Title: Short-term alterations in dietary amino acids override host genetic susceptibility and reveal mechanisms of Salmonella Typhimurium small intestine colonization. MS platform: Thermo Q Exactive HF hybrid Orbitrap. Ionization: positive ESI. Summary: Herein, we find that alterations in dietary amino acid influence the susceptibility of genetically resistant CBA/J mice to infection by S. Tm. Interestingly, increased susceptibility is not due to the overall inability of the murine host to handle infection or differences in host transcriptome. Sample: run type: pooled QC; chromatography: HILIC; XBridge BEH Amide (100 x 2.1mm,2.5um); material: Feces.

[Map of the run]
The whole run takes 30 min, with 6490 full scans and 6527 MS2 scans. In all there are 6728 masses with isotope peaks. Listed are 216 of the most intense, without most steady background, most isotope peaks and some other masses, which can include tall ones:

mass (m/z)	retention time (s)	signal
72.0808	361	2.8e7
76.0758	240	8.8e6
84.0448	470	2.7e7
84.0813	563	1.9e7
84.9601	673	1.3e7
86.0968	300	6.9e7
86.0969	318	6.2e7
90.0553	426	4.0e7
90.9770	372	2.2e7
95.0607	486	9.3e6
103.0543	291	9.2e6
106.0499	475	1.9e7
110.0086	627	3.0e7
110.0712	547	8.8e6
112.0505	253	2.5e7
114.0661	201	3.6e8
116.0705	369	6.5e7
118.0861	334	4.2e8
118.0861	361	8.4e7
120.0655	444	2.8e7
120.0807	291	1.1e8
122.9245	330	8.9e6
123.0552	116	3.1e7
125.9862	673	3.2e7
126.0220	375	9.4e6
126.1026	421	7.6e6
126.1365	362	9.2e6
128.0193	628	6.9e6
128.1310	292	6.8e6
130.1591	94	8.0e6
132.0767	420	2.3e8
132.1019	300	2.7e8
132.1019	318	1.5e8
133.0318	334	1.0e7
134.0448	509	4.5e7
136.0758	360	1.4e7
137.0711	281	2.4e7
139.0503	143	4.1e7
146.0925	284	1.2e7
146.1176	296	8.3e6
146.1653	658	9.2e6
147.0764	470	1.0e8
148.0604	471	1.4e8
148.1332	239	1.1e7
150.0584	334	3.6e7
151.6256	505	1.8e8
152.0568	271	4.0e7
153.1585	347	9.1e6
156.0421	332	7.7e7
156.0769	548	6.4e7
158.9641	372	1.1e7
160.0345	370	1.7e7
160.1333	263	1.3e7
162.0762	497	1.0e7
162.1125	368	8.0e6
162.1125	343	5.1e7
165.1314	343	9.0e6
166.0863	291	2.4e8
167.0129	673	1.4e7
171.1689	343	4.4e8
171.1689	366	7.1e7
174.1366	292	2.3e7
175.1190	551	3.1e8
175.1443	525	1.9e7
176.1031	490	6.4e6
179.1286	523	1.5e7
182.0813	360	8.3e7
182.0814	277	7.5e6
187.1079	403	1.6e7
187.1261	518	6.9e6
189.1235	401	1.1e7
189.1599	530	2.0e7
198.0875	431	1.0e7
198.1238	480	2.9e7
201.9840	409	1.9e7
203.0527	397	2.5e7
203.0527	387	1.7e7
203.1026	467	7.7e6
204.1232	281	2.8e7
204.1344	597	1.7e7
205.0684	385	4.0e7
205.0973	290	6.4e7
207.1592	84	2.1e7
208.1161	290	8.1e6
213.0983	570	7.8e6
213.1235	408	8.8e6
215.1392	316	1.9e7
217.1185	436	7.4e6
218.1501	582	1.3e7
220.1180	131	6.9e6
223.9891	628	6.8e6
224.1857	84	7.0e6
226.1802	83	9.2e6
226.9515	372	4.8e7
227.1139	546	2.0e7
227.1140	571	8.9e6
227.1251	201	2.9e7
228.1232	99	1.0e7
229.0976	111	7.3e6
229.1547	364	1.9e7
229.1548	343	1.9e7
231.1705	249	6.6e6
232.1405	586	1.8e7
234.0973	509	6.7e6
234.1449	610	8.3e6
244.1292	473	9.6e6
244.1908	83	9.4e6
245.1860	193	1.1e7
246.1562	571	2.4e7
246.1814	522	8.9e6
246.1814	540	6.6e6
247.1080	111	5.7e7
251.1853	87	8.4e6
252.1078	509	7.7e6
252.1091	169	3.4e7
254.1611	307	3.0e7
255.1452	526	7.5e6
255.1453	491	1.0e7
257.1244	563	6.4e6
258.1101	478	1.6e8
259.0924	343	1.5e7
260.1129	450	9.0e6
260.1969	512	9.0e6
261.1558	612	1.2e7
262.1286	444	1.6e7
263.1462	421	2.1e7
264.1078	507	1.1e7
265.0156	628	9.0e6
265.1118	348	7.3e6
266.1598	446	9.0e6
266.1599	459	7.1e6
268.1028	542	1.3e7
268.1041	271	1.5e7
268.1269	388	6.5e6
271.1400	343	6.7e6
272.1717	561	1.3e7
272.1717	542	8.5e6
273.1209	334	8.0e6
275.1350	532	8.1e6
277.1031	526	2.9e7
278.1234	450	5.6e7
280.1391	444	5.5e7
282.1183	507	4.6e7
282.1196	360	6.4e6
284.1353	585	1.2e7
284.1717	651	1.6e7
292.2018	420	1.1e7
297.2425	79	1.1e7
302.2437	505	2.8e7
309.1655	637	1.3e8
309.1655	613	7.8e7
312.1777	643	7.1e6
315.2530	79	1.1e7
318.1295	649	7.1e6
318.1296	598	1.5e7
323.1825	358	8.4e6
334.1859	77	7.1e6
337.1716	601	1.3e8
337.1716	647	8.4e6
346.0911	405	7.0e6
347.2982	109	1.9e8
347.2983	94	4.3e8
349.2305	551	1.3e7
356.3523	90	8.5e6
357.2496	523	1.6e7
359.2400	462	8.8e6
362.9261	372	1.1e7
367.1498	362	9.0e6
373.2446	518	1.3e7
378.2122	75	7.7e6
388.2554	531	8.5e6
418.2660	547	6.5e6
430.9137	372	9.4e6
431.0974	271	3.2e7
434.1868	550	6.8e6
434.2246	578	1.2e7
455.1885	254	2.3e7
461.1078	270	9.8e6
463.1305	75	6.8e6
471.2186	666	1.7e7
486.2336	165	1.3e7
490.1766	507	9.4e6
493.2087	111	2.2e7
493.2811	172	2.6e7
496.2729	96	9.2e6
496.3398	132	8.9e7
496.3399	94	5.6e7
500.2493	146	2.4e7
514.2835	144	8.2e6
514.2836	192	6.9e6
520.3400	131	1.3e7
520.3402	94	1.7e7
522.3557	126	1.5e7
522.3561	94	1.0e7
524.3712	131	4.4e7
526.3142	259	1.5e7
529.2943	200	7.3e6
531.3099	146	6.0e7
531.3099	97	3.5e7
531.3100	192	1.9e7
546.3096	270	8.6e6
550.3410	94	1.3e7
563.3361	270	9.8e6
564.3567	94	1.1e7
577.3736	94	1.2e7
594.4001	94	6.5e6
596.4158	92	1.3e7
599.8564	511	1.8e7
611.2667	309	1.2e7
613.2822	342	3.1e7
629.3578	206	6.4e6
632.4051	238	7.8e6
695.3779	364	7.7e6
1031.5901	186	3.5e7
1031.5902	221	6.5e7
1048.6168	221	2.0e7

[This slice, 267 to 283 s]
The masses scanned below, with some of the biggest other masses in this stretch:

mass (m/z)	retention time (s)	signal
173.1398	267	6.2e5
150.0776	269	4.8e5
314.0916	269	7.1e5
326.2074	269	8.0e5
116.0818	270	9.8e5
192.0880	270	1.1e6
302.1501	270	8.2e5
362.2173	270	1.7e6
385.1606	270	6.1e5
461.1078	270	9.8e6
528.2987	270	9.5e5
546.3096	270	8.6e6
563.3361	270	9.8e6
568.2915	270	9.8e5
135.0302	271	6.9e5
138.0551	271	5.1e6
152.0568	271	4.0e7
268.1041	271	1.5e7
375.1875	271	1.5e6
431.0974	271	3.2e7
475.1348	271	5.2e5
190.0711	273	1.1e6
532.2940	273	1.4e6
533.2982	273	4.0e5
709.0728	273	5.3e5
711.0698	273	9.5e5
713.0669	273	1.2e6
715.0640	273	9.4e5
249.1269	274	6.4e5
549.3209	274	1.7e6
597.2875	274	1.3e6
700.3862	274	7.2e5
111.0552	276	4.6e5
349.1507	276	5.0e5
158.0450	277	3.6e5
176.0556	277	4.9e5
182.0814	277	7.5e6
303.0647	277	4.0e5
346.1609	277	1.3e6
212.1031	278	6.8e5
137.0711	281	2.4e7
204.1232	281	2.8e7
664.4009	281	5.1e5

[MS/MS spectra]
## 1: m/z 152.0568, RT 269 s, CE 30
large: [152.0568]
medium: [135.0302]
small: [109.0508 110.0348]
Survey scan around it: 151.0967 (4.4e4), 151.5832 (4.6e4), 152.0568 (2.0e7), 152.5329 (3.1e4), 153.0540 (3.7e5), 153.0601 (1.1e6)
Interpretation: Ion formula C5H6N5O+; adduct and structure open. Confidence 1.00. Likely class: Imidazopyrimidines.
Assigned peaks: 109.0508 C4H5N4+ loss of HNCO; 110.0348 C4H4N3O+ loss of CH2N2; 135.0302 C5H3N4O+ loss of NH3; 152.0568 C5H6N5O+ precursor

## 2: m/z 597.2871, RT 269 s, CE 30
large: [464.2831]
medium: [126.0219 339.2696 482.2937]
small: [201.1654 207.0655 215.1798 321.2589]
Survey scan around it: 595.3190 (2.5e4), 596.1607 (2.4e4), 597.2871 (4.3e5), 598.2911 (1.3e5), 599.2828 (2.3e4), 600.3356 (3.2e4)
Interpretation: Ion formula C26H49N2O9S2+; adduct and structure open.

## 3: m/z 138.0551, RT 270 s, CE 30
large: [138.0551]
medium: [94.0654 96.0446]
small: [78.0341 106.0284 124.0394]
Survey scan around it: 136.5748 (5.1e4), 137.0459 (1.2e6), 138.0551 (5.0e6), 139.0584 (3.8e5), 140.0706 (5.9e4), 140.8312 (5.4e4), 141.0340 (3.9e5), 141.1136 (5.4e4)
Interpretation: Level 2: Homarine | C7H7NO2 | [M+H]+ | C[n+]1ccccc1C(=O)[O-] Stereochemistry is not determined. Belongs to Organoheterocyclic compounds / Pyridines and derivatives.
Assigned peaks: 78.0341 C5H4N+ loss of C2H4O2; 94.0654 C6H8N+ loss of CO2; 96.0446 C5H6NO+ loss of C2H2O; 124.0394 C6H6NO2+ loss of CH2; 138.0551 C7H8NO2+ precursor

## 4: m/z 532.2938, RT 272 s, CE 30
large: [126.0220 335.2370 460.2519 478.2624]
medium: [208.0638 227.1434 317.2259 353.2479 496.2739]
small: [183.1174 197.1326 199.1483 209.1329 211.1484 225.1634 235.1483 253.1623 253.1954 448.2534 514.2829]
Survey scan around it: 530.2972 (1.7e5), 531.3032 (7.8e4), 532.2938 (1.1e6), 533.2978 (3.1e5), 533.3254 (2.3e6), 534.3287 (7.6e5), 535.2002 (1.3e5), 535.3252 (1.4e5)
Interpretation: Likely formula C26H45NO8S ([M+H]+, ion C26H46NO8S+). Confidence 0.94. Likely class: Steroids and steroid derivatives.
Assigned peaks: 126.0220 C2H8NO3S+; 183.1174 C14H15+; 197.1326 C15H17+; 199.1483 C15H19+; 208.0638 C7H14NO4S+; 209.1329 C16H17+; 211.1484 C16H19+; 225.1634 C17H21+; 227.1434 C16H19O+; 235.1483 C18H19+; 253.1623 C15H25OS+; 253.1954 C19H25+; 317.2259 C24H29+; 335.2370 C24H31O+; 353.2479 C24H33O2+; 460.2519 C26H38NO4S+; 478.2624 C26H40NO5S+ loss of 3 H2O; 496.2739 C26H42NO6S+ loss of 2 H2O; 514.2829 C26H44NO7S+ loss of H2O
Possible structures for C26H45NO8S [M+H]+ (probability): 9% CC(CCC(=O)NCCS(=O)(=O)O)C1CCC2C3C(O)CC4C(O)C(O)CCC4(C)C3CC(O)C12C; 5% CC(CCC(=O)NCCS(=O)(=O)O)C1CCC2(O)C3C(O)CC4CC(O)CC(O)C4(C)C3CCC12C; 5% CC(CC(O)C(=O)NCCS(=O)(=O)O)C1CC(O)C2C3C(O)CC4CC(O)CCC4(C)C3CCC12C; 3% CC(CCC(=O)NCCS(=O)(=O)O)C1CCC2C3C(O)C(O)C4CC(O)CCC4(C)C3CC(O)C12C (in silico); 78% something else

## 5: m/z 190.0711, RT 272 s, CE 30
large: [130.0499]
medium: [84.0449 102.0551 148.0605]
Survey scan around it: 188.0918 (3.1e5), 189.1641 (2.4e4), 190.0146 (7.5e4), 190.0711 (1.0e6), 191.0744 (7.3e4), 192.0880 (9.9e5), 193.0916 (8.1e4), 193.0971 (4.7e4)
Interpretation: Neutral formula C7H11NO5 ([M+H]+); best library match N-acetyl-dl-glutamic acid, SMILES CC(O)=NC(CCC(=O)O)C(=O)O. No standard was run, so an isomer is possible. Compound class: Organic acids and derivatives / Carboxylic acids and derivatives.
Assigned peaks: 84.0449 C4H6NO+; 102.0551 C4H8NO2+ loss of C3H4O3; 130.0499 C5H8NO3+ from *CC(N=C(C)O)C(=O)O; 148.0605 C5H10NO4+ loss of C2H2O

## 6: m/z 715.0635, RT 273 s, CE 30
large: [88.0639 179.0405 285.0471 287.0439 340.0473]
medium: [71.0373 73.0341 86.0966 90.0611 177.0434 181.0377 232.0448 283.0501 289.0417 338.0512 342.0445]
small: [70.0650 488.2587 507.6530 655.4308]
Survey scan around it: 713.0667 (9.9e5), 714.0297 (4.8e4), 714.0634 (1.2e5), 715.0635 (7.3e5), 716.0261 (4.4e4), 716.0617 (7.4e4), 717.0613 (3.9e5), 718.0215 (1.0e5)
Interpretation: Small ions: 86.0966 C5H12N+, 70.0650 C4H8N+. No confident formula. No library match.

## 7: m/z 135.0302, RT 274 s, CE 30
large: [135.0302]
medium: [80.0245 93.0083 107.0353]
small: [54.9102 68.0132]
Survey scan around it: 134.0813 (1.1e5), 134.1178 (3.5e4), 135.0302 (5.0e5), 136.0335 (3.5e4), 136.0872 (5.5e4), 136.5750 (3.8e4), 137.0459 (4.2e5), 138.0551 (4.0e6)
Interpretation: Comes out with scan 1, which has this ion among its fragments, so it may be a piece broken off in the ion source. Going by this scan only: Ion formula C5H3N4O+; adduct and structure open. Confidence 0.98.
Assigned peaks: 68.0132 C3H2NO+ loss of C2HN3; 80.0245 C3H2N3+ loss of C2HNO; 93.0083 C4HN2O+ loss of CH2N2; 107.0353 C4H3N4+ loss of CO; 135.0302 C5H3N4O+ precursor

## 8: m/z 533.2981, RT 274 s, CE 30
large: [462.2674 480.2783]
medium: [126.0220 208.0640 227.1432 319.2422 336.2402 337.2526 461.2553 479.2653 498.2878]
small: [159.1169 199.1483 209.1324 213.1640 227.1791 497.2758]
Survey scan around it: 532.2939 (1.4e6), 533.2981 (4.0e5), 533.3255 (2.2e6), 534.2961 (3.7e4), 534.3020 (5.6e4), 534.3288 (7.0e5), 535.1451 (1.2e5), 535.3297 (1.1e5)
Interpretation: Best ion formula, uncertain: C26H46NO8S+. What was isolated is the M+1 isotope of that ion. The spectrum may be mixed.

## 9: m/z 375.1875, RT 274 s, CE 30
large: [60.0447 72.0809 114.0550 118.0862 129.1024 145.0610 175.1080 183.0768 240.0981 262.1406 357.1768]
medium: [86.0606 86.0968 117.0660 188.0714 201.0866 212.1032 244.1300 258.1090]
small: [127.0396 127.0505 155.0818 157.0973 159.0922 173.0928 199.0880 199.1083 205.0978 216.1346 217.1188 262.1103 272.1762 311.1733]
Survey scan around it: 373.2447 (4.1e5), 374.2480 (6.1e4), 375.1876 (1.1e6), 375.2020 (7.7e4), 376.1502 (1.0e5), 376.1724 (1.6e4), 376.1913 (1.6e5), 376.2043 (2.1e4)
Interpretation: Likely formula C15H26N4O7 ([M+H]+, ion C15H27N4O7+). Confidence 0.99. Likely class: Polypeptides.
Assigned peaks: 60.0447 C2H6NO+; 72.0809 C4H10N+; 86.0606 C4H8NO+; 86.0968 C5H12N+; 114.0550 C5H8NO2+; 117.0660 C4H9N2O2+; 118.0862 C5H12NO2+; 127.0396 C6H7O3+; 127.0505 C5H7N2O2+; 129.1024 C6H13N2O+; 145.0610 C5H9N2O3+; 155.0818 C7H11N2O2+; 157.0973 C7H13N2O2+; 159.0922 C10H11N2+; 173.0928 C7H13N2O3+; 175.1080 C7H15N2O3+; 183.0768 C8H11N2O3+; 188.0714 C11H10NO2+; 199.1083 C9H15N2O3+; 201.0866 C8H13N2O4+; 205.0978 C11H13N2O2+; 212.1032 C9H14N3O3+; 216.1346 C9H18N3O3+; 217.1188 C9H17N2O4+; 240.0981 C10H14N3O4+; 244.1300 C10H18N3O4+; 258.1090 C10H16N3O5+; 262.1406 C10H20N3O5+; 357.1768 C15H25N4O6+ loss of H2O
Possible structures for C15H26N4O7 [M+H]+ (probability): 20% CC(=O)NC(C)C(=O)NC(CO)C(=O)NCC(=O)NC(C(=O)O)C(C)C (in silico); 80% something else

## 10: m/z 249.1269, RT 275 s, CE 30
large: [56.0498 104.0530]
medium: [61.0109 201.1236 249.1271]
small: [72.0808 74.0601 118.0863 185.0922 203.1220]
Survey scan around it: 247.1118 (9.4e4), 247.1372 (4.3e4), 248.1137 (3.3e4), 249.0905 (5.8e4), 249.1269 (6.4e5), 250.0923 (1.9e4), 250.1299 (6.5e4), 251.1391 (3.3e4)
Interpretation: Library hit: met-val; C10H20N2O3S; [M+H]+; CSCCC(N)C(=O)NC(C(=O)O)C(C)C. Belongs to Organic acids and derivatives / Carboxylic acids and derivatives.
Assigned peaks: 56.0498 C3H6N+; 61.0109 C2H5S+; 72.0808 C4H10N+ valine immonium; 74.0601 C3H8NO+; 104.0530 C4H10NS+ from *C(N)CCSC; 118.0863 C5H12NO2+ from *NC(C(=O)O)C(C)C; 201.1236 C9H17N2O3+ loss of CH4S; 203.1220 C9H19N2OS+ loss of CH2O2; 249.1271 C10H21N2O3S+ precursor

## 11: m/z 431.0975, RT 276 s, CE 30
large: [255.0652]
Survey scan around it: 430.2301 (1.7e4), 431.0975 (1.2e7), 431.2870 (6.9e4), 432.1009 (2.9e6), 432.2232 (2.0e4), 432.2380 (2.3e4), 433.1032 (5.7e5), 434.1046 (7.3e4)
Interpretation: Likely formula C21H18O10 ([M+H]+, ion C21H19O10+). A better scan would help confirm this. Confidence 0.80.
Assigned peaks: 255.0652 C15H11O4+

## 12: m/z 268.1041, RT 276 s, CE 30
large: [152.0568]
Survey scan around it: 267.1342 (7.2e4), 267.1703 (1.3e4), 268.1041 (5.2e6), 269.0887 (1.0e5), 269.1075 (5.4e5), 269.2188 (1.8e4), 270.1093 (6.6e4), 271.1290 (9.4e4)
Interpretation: Likely 2'-Deoxyguanosine, N=c1nc(O)c2ncn(C3CC(O)C(CO)O3)c2[nH]1 (C10H13N5O4, [M+H]+). Confidence 0.81. Likely class: Purine nucleosides.
Assigned peaks: 152.0568 C5H6N5O+ from *n1cnc2c(O)nc(=N)[nH]c21
Possible structures for C10H13N5O4 [M+H]+ (probability): 81% 2'-Deoxyguanosine, N=c1nc(O)c2ncn(C3CC(O)C(CO)O3)c2[nH]1; 5% Nc1nc(=O)[nH]c2c1ncn2C1CC(O)C(CO)O1; 14% something else

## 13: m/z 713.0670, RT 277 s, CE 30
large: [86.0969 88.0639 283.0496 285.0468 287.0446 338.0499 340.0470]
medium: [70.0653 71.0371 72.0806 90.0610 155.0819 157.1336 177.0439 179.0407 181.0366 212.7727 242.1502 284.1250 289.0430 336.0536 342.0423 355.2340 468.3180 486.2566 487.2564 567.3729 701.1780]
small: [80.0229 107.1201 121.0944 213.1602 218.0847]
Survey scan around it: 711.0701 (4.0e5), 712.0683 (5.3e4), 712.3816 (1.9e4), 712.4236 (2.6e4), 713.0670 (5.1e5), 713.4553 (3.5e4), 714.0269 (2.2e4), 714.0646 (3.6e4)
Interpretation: Small ions: 157.1336 C8H17N2O+, 155.0819 C7H11N2O2+, 86.0969 C5H12N+, 72.0806 C4H10N+, 70.0653 C4H8N+. Often a marker: 86.0969 (leucine or isoleucine immonium), 70.0653 (proline immonium); isomers are possible. No confident formula. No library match.

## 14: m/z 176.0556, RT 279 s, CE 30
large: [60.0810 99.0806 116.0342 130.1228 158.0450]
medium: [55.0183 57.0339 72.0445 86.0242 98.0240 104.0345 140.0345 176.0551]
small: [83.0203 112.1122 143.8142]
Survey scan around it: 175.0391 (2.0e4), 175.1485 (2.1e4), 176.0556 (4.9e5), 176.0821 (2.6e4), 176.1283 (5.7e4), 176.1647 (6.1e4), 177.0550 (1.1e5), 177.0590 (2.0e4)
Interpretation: Likely formula C6H9NO5 ([M+H]+, ion C6H10NO5+). Confidence 0.95. Likely class: Carboxylic acids and derivatives.
Assigned peaks: 55.0183 C3H3O+; 57.0339 C3H5O+; 60.0810 C3H10N+; 72.0445 C3H6NO+; 86.0242 C3H4NO2+ loss of C3H6O3; 98.0240 C4H4NO2+ loss of C2H6O3; 104.0345 C3H6NO3+ loss of C3H4O2; 116.0342 C4H6NO3+ loss of C2H4O2; 140.0345 C6H6NO3+ loss of 2 H2O; 158.0450 C6H8NO4+ loss of H2O; 176.0551 C6H10NO5+ precursor
Possible structures for C6H9NO5 [M+H]+ (probability): 18% 3-(2-carboxyethylamino)-3-oxopropanoic acid, O=C(O)CCNC(=O)CC(=O)O (in silico); 82% something else

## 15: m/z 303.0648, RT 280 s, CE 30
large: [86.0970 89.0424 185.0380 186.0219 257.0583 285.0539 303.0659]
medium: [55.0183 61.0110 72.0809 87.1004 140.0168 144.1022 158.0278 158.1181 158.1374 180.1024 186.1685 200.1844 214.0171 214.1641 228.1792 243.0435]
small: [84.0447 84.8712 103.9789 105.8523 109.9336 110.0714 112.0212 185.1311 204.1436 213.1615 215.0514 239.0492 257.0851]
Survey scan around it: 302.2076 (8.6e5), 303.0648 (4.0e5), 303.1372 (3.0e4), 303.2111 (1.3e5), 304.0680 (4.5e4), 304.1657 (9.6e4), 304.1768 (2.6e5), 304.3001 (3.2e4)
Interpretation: Likely formula C11H14N2O6S ([M+H]+, ion C11H15N2O6S+). Confidence 0.78.
Assigned peaks: 55.0183 C3H3O+; 61.0110 C2H5S+; 72.0809 C4H10N+; 84.0447 C4H6NO+; 86.0970 C5H12N+; 89.0424 C4H9S+; 112.0212 C5H6NS+; 140.0168 C6H6NOS+; 158.0278 C6H8NO2S+; 180.1024 C10H14NO2+; 185.0380 C7H9N2O2S+; 186.0219 C7H8NO3S+; 214.0171 C8H8NO4S+ loss of C3H7NO2; 239.0492 C10H11N2O3S+ loss of CH2O2 + H2O; 243.0435 C9H11N2O4S+ loss of C2H4O2; 257.0583 C10H13N2O4S+ loss of CH2O2; 285.0539 C11H13N2O5S+ loss of H2O; 303.0659 C11H15N2O6S+ precursor

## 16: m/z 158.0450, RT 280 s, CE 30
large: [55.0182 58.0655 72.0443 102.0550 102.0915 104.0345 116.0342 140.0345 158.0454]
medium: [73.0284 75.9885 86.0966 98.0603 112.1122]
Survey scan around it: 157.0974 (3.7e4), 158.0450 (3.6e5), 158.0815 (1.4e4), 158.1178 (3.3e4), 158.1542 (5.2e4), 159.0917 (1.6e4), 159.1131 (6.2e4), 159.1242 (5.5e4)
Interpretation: Elutes with scan 14, and together they fit one molecule, C6H9NO5, as [M+H]+ there and [M+H-H2O]+ here. The ion is then C6H8NO4+.
Assigned peaks: 55.0182 C3H3O+; 58.0655 C3H8N+ loss of C3O4; 72.0443 C3H6NO+ loss of C3H2O3; 73.0284 C3H5O2+ loss of C3H3NO2; 102.0550 C4H8NO2+ loss of C2O2; 104.0345 C3H6NO3+ loss of C3H2O; 116.0342 C4H6NO3+ loss of C2H2O; 140.0345 C6H6NO3+ loss of H2O; 158.0454 C6H8NO4+ precursor

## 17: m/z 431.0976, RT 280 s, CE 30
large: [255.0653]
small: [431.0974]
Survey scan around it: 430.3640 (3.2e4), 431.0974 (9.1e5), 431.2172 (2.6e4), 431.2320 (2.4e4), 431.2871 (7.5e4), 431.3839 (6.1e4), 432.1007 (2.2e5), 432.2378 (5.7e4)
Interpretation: Likely formula C21H18O10 ([M+H]+, ion C21H19O10+). Confidence 0.84.
Assigned peaks: 255.0653 C15H11O4+; 431.0974 C21H19O10+ precursor

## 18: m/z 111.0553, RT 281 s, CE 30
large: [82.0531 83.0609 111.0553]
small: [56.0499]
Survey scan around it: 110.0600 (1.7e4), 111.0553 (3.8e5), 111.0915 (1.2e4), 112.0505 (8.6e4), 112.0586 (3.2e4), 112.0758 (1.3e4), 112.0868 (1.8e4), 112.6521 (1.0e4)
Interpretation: Likely formula C5H6N2O ([M+H]+, ion C5H7N2O+). Confidence 0.99. Likely class: Azoles.
Assigned peaks: 56.0499 C3H6N+ loss of C2HNO; 83.0609 C4H7N2+ loss of CO; 111.0553 C5H7N2O+ precursor
Possible structures for C5H6N2O [M+H]+ (probability): 25% Imidazole-4-acetaldehyde, O=CCc1c[nH]cn1; 75% something else

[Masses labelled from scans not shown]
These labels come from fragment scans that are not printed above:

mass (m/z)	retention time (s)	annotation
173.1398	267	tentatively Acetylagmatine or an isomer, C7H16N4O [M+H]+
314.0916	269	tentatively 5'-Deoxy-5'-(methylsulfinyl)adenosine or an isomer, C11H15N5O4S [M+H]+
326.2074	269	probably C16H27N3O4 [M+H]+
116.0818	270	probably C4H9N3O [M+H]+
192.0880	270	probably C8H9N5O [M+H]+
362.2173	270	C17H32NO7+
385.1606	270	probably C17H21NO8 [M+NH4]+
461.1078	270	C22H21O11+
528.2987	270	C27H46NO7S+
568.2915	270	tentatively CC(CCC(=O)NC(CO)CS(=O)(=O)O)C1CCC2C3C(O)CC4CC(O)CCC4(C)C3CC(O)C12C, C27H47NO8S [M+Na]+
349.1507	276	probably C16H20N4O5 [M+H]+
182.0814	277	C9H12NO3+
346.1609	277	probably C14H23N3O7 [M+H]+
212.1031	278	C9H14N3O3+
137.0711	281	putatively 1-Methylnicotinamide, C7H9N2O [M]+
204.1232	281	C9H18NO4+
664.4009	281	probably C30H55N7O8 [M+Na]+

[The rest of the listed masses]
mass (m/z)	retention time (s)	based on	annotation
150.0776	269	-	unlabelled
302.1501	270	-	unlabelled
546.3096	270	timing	probably [M+H]+ of the molecule that gives 568.2915 (C27H47NO8S)
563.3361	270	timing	probably [M+NH4]+ of the molecule that gives 568.2915 (C27H47NO8S)
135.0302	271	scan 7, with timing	C5H3N4O+, probably an in-source fragment of the molecule that gives 152.0568 (C5H6N5O+)
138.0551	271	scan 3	putatively Homarine, C7H7NO2 [M+H]+
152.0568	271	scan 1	C5H6N5O+
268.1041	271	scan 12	likely 2'-Deoxyguanosine, C10H13N5O4 [M+H]+
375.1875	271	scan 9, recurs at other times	probably C15H26N4O7 [M+H]+ (perhaps background, or a peak's tail)
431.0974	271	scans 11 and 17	probably C21H18O10 [M+H]+
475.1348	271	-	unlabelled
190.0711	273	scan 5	putatively N-acetyl-dl-glutamic acid, C7H11NO5 [M+H]+
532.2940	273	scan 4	probably C26H45NO8S [M+H]+
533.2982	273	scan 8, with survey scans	probably an isotope peak of 532.2940
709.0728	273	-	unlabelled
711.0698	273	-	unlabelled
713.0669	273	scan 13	unlabelled
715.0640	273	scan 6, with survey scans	probably an isotope peak of 713.0669
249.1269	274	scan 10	putatively met-val, C10H20N2O3S [M+H]+
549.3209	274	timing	probably [M+NH4]+ of the molecule that gives 532.2940 (C26H45NO8S)
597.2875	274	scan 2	probably C26H49N2O9S2+
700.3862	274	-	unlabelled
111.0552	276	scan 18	probably C5H6N2O [M+H]+
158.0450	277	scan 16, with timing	probably [M+H-H2O]+ of the molecule that gives 176.0556 (C6H9NO5)
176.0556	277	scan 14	probably C6H9NO5 [M+H]+
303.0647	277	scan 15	probably C11H14N2O6S [M+H]+

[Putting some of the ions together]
- At 270 s, 3 masses probably come from one molecule, tentatively CC(CCC(=O)NC(CO)CS(=O)(=O)O)C1CCC2C3C(O)CC4CC(O)CCC4(C)C3CC(O)C12C (C27H47NO8S): 568.2915 [M+Na]+, 546.3096 [M+H]+ and 563.3361 [M+NH4]+.
- At 273 s, 2 masses probably come from one molecule, C26H45NO8S: 532.2940 [M+H]+ and 549.3209 [M+NH4]+.
- At 277 s, 2 masses probably come from one molecule, C6H9NO5: 176.0556 [M+H]+ and 158.0450 [M+H-H2O]+.